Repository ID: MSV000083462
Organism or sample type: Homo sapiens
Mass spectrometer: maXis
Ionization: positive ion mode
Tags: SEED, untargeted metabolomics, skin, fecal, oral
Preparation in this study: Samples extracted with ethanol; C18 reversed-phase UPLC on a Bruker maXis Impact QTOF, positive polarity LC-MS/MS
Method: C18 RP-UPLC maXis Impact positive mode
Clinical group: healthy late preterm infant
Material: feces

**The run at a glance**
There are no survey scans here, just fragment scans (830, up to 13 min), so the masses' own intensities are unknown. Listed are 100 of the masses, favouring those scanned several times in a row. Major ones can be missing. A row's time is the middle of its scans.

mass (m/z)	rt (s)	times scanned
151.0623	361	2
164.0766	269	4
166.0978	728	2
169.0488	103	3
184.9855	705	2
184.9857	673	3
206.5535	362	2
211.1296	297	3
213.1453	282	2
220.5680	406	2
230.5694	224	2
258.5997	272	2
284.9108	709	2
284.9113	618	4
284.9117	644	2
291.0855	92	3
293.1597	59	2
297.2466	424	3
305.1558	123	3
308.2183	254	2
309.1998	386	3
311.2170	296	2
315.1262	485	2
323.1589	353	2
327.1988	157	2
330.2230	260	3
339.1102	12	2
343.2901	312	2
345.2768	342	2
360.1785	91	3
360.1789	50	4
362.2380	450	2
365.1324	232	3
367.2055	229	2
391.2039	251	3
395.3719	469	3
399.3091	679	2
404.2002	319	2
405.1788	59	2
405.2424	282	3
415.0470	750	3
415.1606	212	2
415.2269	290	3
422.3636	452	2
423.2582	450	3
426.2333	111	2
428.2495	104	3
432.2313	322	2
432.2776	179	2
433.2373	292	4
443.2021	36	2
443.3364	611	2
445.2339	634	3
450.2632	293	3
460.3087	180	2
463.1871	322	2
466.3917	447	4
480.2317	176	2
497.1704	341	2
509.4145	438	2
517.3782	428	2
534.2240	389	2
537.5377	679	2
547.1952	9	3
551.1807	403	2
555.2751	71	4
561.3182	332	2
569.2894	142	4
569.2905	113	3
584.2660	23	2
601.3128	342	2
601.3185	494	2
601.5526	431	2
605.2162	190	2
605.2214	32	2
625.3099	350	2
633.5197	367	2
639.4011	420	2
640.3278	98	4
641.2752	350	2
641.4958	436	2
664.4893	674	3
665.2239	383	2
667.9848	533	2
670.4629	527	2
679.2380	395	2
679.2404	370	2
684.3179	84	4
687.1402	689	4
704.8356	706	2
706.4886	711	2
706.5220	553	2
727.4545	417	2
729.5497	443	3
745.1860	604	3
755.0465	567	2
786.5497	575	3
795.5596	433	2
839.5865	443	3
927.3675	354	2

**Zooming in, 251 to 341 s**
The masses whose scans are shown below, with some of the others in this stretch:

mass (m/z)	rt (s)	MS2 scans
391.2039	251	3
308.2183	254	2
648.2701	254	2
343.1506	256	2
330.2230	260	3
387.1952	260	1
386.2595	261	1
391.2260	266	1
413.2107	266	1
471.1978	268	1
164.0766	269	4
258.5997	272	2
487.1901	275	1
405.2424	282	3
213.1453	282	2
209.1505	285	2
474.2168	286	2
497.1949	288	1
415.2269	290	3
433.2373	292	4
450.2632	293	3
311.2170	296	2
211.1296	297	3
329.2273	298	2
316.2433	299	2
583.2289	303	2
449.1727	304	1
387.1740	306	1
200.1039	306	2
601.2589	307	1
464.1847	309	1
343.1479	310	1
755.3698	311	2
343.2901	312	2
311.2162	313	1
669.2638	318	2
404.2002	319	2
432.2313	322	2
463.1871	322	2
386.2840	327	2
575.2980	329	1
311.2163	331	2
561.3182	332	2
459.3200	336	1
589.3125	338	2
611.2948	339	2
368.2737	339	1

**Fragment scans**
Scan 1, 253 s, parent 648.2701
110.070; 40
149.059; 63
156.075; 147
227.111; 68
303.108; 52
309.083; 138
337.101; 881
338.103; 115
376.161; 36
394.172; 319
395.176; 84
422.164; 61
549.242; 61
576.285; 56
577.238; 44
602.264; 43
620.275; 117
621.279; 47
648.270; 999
Formula candidates: C38H38N3O7+ 0.22. Neutral losses: CO to 620.275.

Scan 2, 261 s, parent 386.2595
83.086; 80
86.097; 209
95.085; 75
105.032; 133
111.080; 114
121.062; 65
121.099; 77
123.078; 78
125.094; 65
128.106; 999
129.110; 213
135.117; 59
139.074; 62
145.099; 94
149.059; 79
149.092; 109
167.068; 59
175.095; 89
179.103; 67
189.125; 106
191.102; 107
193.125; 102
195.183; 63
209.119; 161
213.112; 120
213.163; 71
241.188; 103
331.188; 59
By mass alone: 135.117 C10H15+, 86.097 C5H12N+, 83.086 C6H11+. Often a marker: 86.097 (leucine or isoleucine immonium); isomers are possible.

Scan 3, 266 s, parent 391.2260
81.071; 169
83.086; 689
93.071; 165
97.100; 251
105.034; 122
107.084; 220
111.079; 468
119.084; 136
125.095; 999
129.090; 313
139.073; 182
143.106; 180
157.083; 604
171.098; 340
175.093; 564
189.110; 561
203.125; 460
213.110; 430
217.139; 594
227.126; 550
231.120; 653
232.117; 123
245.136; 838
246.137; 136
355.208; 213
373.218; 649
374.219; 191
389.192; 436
[M+H]+ of C20H32F2O5; probably Lubiprostone, CCCCC(F)(F)C1(O)CCC2C(CC(=O)C2CCCCCCC(=O)O)O1 or a near isomer. This scan alone may not settle the call. Estimated probability 0.79.
Ranked candidates for C20H32F2O5 [M+H]+: Lubiprostone, CCCCC(F)(F)C1(O)CCC2C(CC(=O)C2CCCCCCC(=O)O)O1 0.10 | something else 0.90
Fragment ions: 81.071 C6H9+ | 83.086 C6H11+ | 93.071 C4H10FO+ | 97.100 C7H13+ | 107.084 C8H11+ | 111.079 C7H11O+ | 119.084 C9H11+ | 125.095 C8H13O+ | 129.090 C7H13O2+ | 139.073 C8H11O2+ | 143.106 C8H15O2+ | 171.098 C10H13F2+ | 175.093 C9H13F2O+ | 217.139 C12H19F2O+ | 355.208 C20H29F2O3+ loss of 2 H2O | 373.218 C20H31F2O4+ loss of H2O

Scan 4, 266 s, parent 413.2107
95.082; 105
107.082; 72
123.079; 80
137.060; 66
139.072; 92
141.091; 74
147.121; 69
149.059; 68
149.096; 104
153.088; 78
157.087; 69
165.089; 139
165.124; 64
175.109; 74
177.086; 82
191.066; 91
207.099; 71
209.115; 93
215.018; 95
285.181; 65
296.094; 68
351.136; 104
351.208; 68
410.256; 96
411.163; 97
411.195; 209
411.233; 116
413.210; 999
Appears at about the same time as scan 3, and the two masses fit one molecule, C20H32F2O5, as [M+H]+ there and [M+Na]+ here. Without that clue: Best ion formula, uncertain: C20H33N2O5S+. This scan alone may not settle the call. Estimated probability 0.75.
Fragment ions: 107.082 C3H11N2O2+ | 123.079 C8H11O+ | 137.060 C8H9O2+ | 139.072 C3H11N2O4+ | 141.091 C8H13O2+ | 147.121 C8H19S+ | 149.059 C9H9O2+ | 149.096 C10H13O+ | 153.088 C9H13O2+ | 165.089 C10H13O2+ | 165.124 C6H17N2O3+ | 175.109 C12H15O+ | 177.086 C6H13N2O4+ | 191.066 C6H11N2O5+ | 207.099 C12H15O3+ | 209.115 C12H17O3+ | 296.094 C14H18NO4S+ | 351.136 C17H23N2O4S+ | 351.208 C19H31N2O2S+ loss of CH2O3 | 413.210 precursor

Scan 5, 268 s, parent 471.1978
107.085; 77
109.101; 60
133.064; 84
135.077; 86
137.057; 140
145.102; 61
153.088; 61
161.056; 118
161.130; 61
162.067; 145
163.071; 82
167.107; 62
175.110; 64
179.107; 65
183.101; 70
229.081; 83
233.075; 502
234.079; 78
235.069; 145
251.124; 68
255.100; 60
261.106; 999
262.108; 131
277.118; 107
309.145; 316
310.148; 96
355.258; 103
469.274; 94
Likely formula C24H32O8 ([M+Na]+, ion C24H32NaO8+). This scan alone may not settle the call. Estimated probability 0.76.
Fragment ions: 107.085 C8H11+ | 109.101 C8H13+ | 133.064 C9H9O+ | 135.077 C7H12NaO+ | 145.102 C11H13+ | 153.088 C7H14NaO2+ | 161.056 C8H10NaO2+ | 163.071 C8H12NaO2+ | 167.107 C10H15O2+ | 179.107 C11H15O2+ | 183.101 C10H15O3+ | 229.081 C12H14NaO3+ | 233.075 C11H14NaO4+ | 235.069 C14H12NaO2+ | 261.106 C13H18NaO4+ | 277.118 C17H18NaO2+ | 309.145 C18H22NaO3+

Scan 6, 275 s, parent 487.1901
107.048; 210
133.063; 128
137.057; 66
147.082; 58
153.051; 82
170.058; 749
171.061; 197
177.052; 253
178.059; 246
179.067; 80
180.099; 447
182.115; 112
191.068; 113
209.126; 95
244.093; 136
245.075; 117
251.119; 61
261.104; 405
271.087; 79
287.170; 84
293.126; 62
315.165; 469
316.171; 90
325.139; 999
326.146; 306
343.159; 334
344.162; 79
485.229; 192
Formula candidates: C25H31N2O6S+ 0.08. Neutral losses: C6H10O5 to 325.139.

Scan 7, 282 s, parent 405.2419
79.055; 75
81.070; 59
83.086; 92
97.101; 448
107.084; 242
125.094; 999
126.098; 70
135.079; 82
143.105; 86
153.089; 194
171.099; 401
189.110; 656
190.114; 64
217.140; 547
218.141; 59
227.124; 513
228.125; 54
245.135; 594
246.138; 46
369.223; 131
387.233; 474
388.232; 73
Formula candidates: C19H37N2O5S+ 0.36. By mass alone: 97.101 C7H13+, 83.086 C6H11+, 79.055 C6H7+.

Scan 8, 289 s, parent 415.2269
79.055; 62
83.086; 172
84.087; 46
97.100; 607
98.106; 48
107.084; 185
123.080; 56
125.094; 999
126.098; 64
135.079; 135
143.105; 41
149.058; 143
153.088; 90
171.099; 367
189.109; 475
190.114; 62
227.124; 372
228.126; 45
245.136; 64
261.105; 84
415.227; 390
By mass alone: 97.100 C7H13+, 83.086 C6H11+, 79.055 C6H7+.

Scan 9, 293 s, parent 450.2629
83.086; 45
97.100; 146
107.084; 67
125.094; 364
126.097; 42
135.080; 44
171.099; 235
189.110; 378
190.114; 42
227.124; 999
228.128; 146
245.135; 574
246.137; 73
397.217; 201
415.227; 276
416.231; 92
Formula candidates: C21H41NO7P+ 0.30. By mass alone: 97.100 C7H13+.

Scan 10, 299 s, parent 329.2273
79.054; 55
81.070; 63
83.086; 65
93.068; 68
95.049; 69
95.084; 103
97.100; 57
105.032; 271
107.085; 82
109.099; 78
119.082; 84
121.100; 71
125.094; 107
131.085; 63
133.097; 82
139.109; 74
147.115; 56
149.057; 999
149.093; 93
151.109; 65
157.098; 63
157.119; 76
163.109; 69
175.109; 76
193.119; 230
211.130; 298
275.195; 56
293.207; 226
By mass alone: 97.100 C7H13+, 83.086 C6H11+.

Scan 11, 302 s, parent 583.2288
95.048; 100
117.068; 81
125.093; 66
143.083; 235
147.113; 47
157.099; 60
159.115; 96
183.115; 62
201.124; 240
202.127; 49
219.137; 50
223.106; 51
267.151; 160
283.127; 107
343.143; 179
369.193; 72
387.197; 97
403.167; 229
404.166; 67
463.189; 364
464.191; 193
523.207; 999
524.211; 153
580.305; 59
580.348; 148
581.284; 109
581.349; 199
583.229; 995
Likely formula C26H40O13 ([M+Na]+, ion C26H40NaO13+). Estimated probability 0.70.
Fragment ions: 125.093 C6H14NaO+ | 201.124 C12H18NaO+ | 219.137 C14H19O2+ | 223.106 C14H16NaO+ | 283.127 C16H20NaO3+ | 369.193 C19H29O7+ | 403.167 C20H28NaO7+ | 523.207 C24H36NaO11+ loss of C2H4O2 | 583.229 precursor

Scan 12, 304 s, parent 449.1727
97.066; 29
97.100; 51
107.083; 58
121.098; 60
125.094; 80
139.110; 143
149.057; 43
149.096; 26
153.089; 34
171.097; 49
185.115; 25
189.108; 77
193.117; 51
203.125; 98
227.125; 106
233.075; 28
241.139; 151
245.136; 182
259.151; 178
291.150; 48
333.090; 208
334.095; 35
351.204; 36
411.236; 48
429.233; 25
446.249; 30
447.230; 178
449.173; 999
By mass alone: 97.100 C7H13+, 97.066 C6H9O+.

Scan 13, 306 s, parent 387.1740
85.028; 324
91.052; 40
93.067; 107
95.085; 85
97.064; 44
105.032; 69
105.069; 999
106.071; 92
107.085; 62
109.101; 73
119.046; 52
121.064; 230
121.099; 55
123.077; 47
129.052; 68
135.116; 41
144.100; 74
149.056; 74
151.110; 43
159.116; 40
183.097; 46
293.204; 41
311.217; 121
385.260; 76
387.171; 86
Likely formula C21H26N2O3S ([M+H]+, ion C21H27N2O3S+). Estimated probability 0.78.
Fragment ions: 85.028 C4H5O2+ | 91.052 C7H7+ | 95.085 C7H11+ | 97.064 C6H9O+ | 105.032 C7H5O+ | 105.069 C8H9+ | 107.085 C8H11+ | 109.101 C8H13+ | 119.046 C3H7N2O3+ | 121.064 C8H9O+ | 121.099 C9H13+ | 123.077 C3H11N2O3+ | 129.052 C6H9O3+ | 135.116 C10H15+ | 144.100 C7H14NO2+ | 151.110 C10H15O+ | 159.116 C12H15+ | 387.171 precursor

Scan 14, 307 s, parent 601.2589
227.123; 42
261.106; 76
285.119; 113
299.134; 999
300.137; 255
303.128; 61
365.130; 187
Likely formula C33H36N4O7 ([M+H]+, ion C33H37N4O7+). Estimated probability 0.82. Likely class: Tetrapyrroles and derivatives. This scan alone may not settle the call.
Fragment ions: 227.123 C7H19N2O6+ | 261.106 C10H17N2O6+ | 303.128 C11H19N4O6+

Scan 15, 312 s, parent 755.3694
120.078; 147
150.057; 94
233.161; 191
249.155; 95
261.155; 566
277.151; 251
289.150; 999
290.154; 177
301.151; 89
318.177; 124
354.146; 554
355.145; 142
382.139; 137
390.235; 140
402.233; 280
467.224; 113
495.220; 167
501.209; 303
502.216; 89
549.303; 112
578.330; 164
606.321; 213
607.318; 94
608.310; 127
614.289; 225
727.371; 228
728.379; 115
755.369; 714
Likely formula C38H54N6O8S ([M+H]+, ion C38H55N6O8S+). Estimated probability 0.76.
Fragment ions: 150.057 C5H12NO2S+ | 233.161 C9H21N4O3+ | 249.155 C9H21N4O4+

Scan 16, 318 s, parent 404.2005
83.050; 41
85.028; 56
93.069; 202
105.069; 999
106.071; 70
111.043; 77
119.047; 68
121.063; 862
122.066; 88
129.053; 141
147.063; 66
Formula candidates: C21H30N3O3S+ 0.14.

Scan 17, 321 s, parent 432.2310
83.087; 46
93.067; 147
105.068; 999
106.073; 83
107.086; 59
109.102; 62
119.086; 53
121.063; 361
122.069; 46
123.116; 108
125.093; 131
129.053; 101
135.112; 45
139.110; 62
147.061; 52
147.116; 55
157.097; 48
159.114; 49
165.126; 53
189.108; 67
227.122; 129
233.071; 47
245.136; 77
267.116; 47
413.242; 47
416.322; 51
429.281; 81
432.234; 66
By mass alone: 109.102 C8H13+, 107.086 C8H11+.

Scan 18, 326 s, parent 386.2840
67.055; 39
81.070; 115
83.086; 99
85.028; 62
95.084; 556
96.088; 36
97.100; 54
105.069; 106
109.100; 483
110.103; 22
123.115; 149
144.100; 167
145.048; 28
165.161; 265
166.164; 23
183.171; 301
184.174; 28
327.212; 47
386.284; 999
By mass alone: 97.100 C7H13+, 83.086 C6H11+, 81.070 C6H9+, 67.055 C5H7+.

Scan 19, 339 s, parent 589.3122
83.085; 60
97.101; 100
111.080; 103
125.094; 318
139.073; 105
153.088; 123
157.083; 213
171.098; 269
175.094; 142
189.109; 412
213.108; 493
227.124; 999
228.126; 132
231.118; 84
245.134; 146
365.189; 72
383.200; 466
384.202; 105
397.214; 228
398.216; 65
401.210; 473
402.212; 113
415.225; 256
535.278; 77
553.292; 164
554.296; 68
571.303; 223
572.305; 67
Formula candidates: C34H46NaO7+ 0.23; C27H51NaO10P+ 0.11. Neutral losses: 2 H2O to 553.292. By mass alone: 97.101 C7H13+, 83.085 C6H11+.

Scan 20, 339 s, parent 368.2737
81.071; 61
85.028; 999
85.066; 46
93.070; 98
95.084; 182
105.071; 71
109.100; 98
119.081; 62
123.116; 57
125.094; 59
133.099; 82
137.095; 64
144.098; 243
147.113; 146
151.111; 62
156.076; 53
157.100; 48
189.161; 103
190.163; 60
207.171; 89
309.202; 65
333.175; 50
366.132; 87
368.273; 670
By mass alone: 93.070 C7H9+, 81.071 C6H9+.

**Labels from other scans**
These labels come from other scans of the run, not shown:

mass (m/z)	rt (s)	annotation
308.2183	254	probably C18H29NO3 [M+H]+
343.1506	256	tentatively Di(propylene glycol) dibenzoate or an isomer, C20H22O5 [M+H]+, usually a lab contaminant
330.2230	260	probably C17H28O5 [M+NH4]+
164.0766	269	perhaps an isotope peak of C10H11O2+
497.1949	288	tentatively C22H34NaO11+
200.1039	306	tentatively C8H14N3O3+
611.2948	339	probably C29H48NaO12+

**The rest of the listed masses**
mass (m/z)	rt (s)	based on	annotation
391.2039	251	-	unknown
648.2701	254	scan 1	unknown
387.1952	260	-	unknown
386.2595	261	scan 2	unknown
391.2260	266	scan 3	likely Lubiprostone or an isomer, C20H32F2O5 [M+H]+
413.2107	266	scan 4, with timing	tentatively C20H33N2O5S+, though it may just be [M+Na]+ of the molecule that gives 391.2260 (likely Lubiprostone or an isomer)
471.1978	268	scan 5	probably C24H32O8 [M+Na]+
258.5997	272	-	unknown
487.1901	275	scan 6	unknown
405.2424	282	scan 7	unknown
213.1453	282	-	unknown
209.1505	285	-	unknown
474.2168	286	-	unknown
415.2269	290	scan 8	unknown
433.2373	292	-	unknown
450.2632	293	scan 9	unknown
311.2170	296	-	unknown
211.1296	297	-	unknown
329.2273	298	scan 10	unknown
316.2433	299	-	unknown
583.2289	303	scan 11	probably C26H40O13 [M+Na]+
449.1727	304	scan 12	unknown
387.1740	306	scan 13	probably C21H26N2O3S [M+H]+
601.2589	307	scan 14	probably C33H36N4O7 [M+H]+
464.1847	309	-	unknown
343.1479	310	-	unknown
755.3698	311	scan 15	probably C38H54N6O8S [M+H]+
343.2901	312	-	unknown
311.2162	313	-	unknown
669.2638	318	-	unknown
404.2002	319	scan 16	unknown
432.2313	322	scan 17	unknown
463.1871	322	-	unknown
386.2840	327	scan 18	unknown
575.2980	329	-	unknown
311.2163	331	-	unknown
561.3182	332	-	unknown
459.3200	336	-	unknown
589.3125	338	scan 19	unknown
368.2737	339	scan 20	unknown